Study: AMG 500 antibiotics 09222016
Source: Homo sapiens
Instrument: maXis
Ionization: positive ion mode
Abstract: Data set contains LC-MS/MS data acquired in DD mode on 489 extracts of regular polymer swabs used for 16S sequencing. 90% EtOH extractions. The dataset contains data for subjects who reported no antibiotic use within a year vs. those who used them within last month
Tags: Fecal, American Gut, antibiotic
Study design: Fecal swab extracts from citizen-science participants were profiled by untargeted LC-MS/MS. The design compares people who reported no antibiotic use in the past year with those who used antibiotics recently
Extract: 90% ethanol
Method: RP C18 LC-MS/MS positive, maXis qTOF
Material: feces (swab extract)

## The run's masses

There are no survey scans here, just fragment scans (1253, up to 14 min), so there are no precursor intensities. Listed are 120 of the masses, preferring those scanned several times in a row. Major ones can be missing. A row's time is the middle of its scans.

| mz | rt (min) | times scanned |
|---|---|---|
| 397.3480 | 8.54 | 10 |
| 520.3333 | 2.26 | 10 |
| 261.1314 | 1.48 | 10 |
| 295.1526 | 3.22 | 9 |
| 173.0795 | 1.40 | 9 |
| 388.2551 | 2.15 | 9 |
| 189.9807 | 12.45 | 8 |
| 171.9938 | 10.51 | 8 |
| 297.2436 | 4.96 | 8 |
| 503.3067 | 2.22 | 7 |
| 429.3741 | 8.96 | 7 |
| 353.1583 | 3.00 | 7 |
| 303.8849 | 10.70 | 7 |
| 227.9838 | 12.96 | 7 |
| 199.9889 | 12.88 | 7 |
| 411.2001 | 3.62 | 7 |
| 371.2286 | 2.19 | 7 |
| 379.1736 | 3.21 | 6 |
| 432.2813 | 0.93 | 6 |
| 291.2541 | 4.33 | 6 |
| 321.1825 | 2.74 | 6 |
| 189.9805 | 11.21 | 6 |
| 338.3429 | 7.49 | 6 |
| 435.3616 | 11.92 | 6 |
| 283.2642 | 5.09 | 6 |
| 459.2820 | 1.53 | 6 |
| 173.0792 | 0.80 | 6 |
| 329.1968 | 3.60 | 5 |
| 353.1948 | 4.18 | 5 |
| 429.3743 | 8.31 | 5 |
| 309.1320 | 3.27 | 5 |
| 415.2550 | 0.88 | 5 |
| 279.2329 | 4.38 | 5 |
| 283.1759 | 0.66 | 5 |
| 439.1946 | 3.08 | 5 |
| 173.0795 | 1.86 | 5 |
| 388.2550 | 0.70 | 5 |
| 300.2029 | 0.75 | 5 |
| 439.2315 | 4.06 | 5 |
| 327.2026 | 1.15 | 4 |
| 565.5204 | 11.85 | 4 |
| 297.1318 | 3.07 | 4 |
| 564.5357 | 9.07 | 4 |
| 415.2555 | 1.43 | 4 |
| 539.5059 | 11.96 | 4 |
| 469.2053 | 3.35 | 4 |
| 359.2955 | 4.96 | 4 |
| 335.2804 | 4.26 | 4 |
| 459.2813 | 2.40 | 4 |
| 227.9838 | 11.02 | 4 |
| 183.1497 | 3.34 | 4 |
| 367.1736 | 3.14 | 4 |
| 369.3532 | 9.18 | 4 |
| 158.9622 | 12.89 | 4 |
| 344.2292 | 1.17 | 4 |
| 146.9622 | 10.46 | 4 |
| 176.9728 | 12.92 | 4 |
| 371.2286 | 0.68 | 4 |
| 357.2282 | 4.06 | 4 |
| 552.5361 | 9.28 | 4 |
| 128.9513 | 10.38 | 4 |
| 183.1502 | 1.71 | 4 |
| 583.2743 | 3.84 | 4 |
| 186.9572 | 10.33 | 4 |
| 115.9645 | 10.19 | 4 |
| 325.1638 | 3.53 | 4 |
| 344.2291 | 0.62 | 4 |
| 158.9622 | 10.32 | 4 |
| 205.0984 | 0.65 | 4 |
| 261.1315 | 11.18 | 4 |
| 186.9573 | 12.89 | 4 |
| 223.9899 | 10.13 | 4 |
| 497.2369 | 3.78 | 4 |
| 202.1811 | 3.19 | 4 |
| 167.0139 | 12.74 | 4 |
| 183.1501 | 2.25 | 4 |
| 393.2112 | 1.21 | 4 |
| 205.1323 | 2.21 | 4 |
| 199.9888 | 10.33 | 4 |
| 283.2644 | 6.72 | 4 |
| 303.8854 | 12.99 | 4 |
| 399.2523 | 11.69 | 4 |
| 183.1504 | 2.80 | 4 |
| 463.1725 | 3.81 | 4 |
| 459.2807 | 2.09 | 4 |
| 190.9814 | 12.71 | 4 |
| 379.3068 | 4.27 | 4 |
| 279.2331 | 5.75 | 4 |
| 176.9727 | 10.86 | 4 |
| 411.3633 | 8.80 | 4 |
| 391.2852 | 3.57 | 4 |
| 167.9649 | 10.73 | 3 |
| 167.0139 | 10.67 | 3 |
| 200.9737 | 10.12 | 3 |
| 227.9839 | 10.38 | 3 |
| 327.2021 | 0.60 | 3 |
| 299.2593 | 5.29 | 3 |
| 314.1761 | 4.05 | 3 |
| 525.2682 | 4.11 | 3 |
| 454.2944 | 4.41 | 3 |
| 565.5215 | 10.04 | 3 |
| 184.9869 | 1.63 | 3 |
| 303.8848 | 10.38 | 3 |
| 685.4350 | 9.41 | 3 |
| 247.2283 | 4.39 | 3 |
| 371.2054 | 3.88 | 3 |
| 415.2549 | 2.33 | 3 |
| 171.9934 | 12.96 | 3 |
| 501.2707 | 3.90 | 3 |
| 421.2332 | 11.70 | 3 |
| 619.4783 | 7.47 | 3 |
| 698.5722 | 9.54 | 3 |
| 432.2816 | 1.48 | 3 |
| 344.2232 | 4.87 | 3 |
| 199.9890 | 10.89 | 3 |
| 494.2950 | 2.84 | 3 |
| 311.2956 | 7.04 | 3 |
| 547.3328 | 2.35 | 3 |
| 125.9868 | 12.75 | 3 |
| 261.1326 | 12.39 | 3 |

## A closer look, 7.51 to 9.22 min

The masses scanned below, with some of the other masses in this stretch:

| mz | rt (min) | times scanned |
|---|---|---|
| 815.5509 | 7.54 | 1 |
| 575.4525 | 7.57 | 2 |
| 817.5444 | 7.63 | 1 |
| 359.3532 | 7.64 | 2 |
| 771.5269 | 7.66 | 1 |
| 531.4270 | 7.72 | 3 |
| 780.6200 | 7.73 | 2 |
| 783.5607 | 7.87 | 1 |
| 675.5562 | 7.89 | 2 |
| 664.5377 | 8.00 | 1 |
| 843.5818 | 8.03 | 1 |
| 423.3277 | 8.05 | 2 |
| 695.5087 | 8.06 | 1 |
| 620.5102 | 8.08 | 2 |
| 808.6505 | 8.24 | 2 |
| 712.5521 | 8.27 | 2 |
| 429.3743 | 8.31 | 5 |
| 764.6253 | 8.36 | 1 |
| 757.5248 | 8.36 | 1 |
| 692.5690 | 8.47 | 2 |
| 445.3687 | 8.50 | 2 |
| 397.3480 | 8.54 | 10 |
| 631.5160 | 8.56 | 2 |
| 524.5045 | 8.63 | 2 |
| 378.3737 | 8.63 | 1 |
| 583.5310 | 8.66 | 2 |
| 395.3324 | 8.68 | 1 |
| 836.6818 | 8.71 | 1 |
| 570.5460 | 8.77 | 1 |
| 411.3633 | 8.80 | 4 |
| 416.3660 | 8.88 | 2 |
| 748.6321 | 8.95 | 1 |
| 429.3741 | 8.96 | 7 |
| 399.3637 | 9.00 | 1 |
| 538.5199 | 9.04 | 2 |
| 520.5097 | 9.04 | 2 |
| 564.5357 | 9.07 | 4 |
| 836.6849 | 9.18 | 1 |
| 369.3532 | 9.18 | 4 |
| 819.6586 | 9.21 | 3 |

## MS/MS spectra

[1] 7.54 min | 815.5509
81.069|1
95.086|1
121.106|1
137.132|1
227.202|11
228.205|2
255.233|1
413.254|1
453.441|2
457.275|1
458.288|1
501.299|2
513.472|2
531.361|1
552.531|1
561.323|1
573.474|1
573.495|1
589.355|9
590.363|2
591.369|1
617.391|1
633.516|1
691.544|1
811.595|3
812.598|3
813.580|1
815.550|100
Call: Small ions: 95.086 C7H11+. Formula: undetermined. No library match.

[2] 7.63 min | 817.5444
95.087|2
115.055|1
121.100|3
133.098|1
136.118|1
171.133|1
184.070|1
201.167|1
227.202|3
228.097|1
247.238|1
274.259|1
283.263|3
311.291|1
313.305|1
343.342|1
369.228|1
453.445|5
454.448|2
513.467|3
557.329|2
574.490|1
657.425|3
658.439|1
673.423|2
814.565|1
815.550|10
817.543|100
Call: Small ions: 115.055 C9H7+. Formula: undetermined. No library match.

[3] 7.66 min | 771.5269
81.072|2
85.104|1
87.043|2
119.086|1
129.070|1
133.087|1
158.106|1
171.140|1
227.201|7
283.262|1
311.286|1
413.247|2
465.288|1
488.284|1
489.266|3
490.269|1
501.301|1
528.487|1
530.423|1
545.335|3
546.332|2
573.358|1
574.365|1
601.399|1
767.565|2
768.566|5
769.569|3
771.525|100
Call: Small ions: 133.087 C6H13O3+, 129.070 C10H9+, 119.086 C9H11+, 87.043 C4H7O2+. Formula: undetermined. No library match.

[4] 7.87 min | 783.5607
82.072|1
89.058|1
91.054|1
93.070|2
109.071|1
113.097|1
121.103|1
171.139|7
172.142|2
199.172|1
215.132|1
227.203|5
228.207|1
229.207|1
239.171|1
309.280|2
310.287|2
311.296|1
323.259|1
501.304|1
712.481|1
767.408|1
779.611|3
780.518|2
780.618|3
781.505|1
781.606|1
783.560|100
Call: Small ions: 171.139 C10H19O2+, 113.097 C7H13O+, 93.070 C7H9+, 91.054 C7H7+. Formula: undetermined. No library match.

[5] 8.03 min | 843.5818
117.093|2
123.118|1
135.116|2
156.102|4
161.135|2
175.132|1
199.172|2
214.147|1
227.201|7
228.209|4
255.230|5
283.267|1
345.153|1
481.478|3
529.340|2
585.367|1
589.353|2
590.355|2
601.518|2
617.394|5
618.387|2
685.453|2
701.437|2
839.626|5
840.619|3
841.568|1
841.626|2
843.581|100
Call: Formula: undetermined. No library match.

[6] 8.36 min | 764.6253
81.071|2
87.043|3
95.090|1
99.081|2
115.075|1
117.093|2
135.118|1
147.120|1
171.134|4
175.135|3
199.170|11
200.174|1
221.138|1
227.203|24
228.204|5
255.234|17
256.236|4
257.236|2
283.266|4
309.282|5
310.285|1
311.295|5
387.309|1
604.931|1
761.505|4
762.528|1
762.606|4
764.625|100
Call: Small ions: 135.118 C10H15+, 99.081 C6H11O+, 81.071 C6H9+. Formula: undetermined. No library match.

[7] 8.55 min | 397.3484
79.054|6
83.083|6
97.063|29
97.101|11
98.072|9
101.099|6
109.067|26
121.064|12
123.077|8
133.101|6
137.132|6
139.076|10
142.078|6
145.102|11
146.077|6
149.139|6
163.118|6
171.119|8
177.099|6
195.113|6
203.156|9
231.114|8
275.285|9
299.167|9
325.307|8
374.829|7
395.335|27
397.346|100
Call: Composition C28H45O+; not identified further. A better scan would help confirm this.

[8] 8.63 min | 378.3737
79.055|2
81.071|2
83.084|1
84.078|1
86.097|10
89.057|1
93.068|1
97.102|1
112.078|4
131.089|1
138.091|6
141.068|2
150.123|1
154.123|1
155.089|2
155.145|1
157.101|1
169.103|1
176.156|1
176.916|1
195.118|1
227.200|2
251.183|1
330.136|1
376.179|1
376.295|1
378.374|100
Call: Ion formula probably C25H48NO+.
Annotated peaks: 79.055 C6H7+; 81.071 C6H9+; 86.097 C5H12N+; 97.102 C7H13+; 138.091 C8H12NO+; 154.123 C9H16NO+; 378.374 C25H48NO+ precursor

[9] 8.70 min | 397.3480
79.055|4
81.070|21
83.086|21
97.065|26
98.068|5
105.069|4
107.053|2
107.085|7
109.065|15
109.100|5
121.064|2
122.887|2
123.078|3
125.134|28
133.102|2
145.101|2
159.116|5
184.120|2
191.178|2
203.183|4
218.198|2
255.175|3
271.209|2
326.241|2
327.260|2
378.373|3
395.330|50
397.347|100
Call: C28H45O+; most likely C28H44O as [M+H]+. No structure assigned. Class: Steroids and steroid derivatives.
Annotated peaks: 79.055 C6H7+; 81.070 C6H9+; 83.086 C6H11+; 97.065 C6H9O+; 107.085 C8H11+; 109.065 C7H9O+; 121.064 C8H9O+; 125.134 C9H17+; 133.102 C10H13+; 145.101 C11H13+; 255.175 C18H23O+; 397.347 C28H45O+ precursor
Ranked candidates for C28H44O [M+H]+: 45% CC(C)C(C)C=CC(C)C1CCC2C3CCC4=CC(=O)CCC4(C)C3CCC12C; 7% CCC(C=CCC1CCC2C3CCC4=CC(=O)CCC4(C)C3CCC12C)C(C)C; 5% C=CC(C)CCCC(C)C1CCC2C3CCC4=CC(=O)CCC4(C)C3CCC12C; 43% not listed

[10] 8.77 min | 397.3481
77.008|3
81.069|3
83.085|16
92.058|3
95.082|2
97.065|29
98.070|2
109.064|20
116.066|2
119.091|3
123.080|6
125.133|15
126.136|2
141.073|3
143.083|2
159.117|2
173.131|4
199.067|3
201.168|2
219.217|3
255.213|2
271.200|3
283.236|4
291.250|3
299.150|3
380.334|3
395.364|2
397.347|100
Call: Ion formula probably C28H45O+. A better scan would help confirm this.

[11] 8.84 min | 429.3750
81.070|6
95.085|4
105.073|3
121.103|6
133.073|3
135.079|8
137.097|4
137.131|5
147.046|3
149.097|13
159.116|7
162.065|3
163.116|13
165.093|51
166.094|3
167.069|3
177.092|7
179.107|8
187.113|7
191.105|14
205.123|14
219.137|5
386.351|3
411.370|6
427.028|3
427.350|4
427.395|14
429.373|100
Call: Composition C29H49O2+; not identified further. A better scan would help confirm this.

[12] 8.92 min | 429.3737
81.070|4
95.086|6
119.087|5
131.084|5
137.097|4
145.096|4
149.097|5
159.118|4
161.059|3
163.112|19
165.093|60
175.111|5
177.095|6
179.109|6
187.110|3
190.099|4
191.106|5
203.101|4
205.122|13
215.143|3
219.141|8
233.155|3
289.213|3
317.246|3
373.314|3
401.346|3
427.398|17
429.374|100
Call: Composition C29H49O2+; not identified further.

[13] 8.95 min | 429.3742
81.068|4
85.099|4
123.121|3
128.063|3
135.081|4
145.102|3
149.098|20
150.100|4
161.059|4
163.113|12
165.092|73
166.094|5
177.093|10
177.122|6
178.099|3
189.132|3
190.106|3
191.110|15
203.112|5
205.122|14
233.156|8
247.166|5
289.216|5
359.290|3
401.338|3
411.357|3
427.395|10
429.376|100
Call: Composition C29H49O2+; not identified further. A better scan would help confirm this.
Annotated peaks: 135.081 C9H11O+; 145.102 C11H13+; 163.113 C11H15O+; 165.092 C10H13O2+; 205.122 C13H17O2+; 289.216 C19H29O2+; 429.376 C29H49O2+ precursor

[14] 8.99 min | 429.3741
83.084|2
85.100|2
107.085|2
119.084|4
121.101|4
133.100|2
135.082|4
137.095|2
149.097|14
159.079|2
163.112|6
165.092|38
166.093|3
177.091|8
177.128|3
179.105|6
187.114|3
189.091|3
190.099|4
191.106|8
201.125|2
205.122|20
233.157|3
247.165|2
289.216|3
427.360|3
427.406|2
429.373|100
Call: Composition C29H49O2+; not identified further. A better scan would help confirm this.
Annotated peaks: 107.085 C8H11+; 121.101 C9H13+; 149.097 C10H13O+; 163.112 C11H15O+; 165.092 C10H13O2+; 177.091 C11H13O2+; 177.128 C12H17O+; 189.091 C12H13O2+; 190.099 C12H14O2+•; 191.106 C12H15O2+; 205.122 C13H17O2+; 289.216 C19H29O2+; 429.373 C29H49O2+ precursor

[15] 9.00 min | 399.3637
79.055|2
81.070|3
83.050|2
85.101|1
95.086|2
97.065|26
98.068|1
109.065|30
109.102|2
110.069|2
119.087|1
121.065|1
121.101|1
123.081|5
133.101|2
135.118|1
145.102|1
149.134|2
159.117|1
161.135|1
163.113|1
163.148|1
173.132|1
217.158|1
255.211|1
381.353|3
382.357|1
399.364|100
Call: [M+H]+ of C28H46O; best candidate, uncertain: campest-4-en-3-one, CC(C)C(C)CCC(C)C1CCC2C3CCC4=CC(=O)CCC4(C)C3CCC12C. Class: Steroids and steroid derivatives.
Annotated peaks: 79.055 C6H7+; 81.070 C6H9+; 83.050 C5H7O+; 95.086 C7H11+; 97.065 C6H9O+; 109.065 C7H9O+; 109.102 C8H13+; 121.101 C9H13+; 123.081 C8H11O+; 133.101 C10H13+; 135.118 C10H15+; 145.102 C11H13+; 255.211 C19H27+; 381.353 C28H45+; 399.364 C28H47O+ precursor
Ranked candidates for C28H46O [M+H]+: 69% campest-4-en-3-one, CC(C)C(C)CCC(C)C1CCC2C3CCC4=CC(=O)CCC4(C)C3CCC12C; 3% CCC(C)CCCC(C)C1CCC2C3CCC4=CC(=O)CCC4(C)C3CCC12C; 28% not listed

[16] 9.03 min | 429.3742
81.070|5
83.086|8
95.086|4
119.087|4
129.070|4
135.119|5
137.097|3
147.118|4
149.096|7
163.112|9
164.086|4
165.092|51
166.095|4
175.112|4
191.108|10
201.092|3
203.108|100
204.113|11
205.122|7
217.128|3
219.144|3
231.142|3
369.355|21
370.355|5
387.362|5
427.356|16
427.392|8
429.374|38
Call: C29H49O2+; most likely C29H48O2 as [M+H]+. No structure assigned. Class: Prenol lipids.
Annotated peaks: 81.070 C6H9+; 83.086 C6H11+; 95.086 C7H11+; 129.070 C10H9+; 149.096 C10H13O+; 163.112 C11H15O+; 165.092 C10H13O2+; 191.108 C12H15O2+; 203.108 C13H15O2+; 205.122 C13H17O2+; 369.355 C27H45+; 387.362 C27H47O+; 429.374 C29H49O2+ precursor

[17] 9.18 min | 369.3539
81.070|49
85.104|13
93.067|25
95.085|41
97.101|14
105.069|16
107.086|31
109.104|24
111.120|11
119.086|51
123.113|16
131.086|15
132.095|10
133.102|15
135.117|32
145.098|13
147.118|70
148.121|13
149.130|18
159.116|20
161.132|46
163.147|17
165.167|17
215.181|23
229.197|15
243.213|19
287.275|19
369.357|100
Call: Small ions: 161.132 C12H17+, 135.117 C10H15+, 133.102 C10H13+, 131.086 C10H11+, 119.086 C9H11+, 107.086 C8H11+, 97.101 C7H13+, 81.070 C6H9+. Formula: undetermined. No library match.

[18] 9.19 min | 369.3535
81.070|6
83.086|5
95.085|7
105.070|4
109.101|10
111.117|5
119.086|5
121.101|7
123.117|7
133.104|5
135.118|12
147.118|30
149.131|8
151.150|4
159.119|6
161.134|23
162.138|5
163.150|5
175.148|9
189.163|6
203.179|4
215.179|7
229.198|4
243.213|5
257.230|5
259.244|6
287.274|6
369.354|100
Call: [M+H-H2O]+ of C27H46O; best candidate, uncertain: Cholesterol, CC(C)CCCC(C)C1CCC2C3CC=C4CC(O)CCC4(C)C3CCC12C. Class: Steroids and steroid derivatives.
Annotated peaks: 81.070 C6H9+; 83.086 C6H11+; 95.085 C7H11+; 105.070 C8H9+; 109.101 C8H13+; 111.117 C8H15+; 119.086 C9H11+; 121.101 C9H13+; 123.117 C9H15+; 135.118 C10H15+; 161.134 C12H17+; 175.148 C13H19+; 189.163 C14H21+; 203.179 C15H23+; 215.179 C16H23+; 243.213 C18H27+; 259.244 C19H31+; 287.274 C21H35+; 369.354 C27H45+ precursor
Ranked candidates for C27H46O [M+H-H2O]+: 60% Cholesterol, CC(C)CCCC(C)C1CCC2C3CC=C4CC(O)CCC4(C)C3CCC12C; 40% not listed

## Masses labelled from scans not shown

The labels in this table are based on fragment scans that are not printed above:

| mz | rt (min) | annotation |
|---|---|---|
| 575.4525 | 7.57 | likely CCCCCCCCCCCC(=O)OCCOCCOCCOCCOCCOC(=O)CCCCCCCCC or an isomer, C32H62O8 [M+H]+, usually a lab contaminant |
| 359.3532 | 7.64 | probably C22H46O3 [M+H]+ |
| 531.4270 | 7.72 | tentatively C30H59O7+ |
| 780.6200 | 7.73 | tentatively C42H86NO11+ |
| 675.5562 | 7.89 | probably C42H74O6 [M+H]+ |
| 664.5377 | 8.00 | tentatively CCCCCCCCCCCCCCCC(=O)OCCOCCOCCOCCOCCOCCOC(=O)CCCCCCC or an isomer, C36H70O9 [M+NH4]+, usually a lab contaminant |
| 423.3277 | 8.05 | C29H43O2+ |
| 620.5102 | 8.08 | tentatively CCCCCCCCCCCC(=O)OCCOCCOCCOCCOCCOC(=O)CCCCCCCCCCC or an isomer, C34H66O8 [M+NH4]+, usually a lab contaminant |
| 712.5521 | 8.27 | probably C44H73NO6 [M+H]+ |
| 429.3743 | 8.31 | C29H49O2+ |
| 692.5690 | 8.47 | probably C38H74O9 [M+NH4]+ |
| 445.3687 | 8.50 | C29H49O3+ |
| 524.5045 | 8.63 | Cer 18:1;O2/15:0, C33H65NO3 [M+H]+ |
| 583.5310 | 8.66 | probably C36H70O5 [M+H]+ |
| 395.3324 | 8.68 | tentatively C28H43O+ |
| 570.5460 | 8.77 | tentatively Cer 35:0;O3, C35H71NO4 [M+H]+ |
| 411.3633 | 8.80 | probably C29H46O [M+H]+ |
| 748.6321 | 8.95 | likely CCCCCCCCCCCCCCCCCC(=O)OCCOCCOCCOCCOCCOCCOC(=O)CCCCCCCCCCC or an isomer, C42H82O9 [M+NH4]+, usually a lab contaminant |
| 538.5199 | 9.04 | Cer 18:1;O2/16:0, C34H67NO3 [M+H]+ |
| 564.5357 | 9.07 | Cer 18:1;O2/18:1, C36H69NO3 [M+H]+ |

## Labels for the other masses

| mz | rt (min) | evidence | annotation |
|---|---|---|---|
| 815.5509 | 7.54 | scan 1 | unknown |
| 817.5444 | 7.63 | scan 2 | unknown |
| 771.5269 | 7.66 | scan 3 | unknown |
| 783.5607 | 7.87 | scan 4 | unknown |
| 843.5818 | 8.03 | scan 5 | unknown |
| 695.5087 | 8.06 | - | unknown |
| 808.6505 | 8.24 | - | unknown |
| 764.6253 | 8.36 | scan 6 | unknown |
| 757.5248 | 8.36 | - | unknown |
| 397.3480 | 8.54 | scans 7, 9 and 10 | probably C28H44O [M+H]+ |
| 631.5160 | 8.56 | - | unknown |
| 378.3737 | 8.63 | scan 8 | tentatively C25H48NO+ |
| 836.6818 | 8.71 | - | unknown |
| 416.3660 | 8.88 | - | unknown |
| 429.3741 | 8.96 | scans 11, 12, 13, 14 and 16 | probably C29H48O2 [M+H]+ |
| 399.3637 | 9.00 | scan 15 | tentatively campest-4-en-3-one, C28H46O [M+H]+ |
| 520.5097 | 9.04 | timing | probably [M+H-H2O]+ of the molecule that gives 538.5199 (Cer 18:1;O2/16:0) |
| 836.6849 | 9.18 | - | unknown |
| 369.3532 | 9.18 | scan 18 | tentatively Cholesterol, C27H46O [M+H-H2O]+ |
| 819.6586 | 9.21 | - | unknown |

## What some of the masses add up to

- At 9.04 min, 2 masses probably come from one molecule, Cer 18:1;O2/16:0 (C34H67NO3): 538.5199 [M+H]+ and 520.5097 [M+H-H2O]+.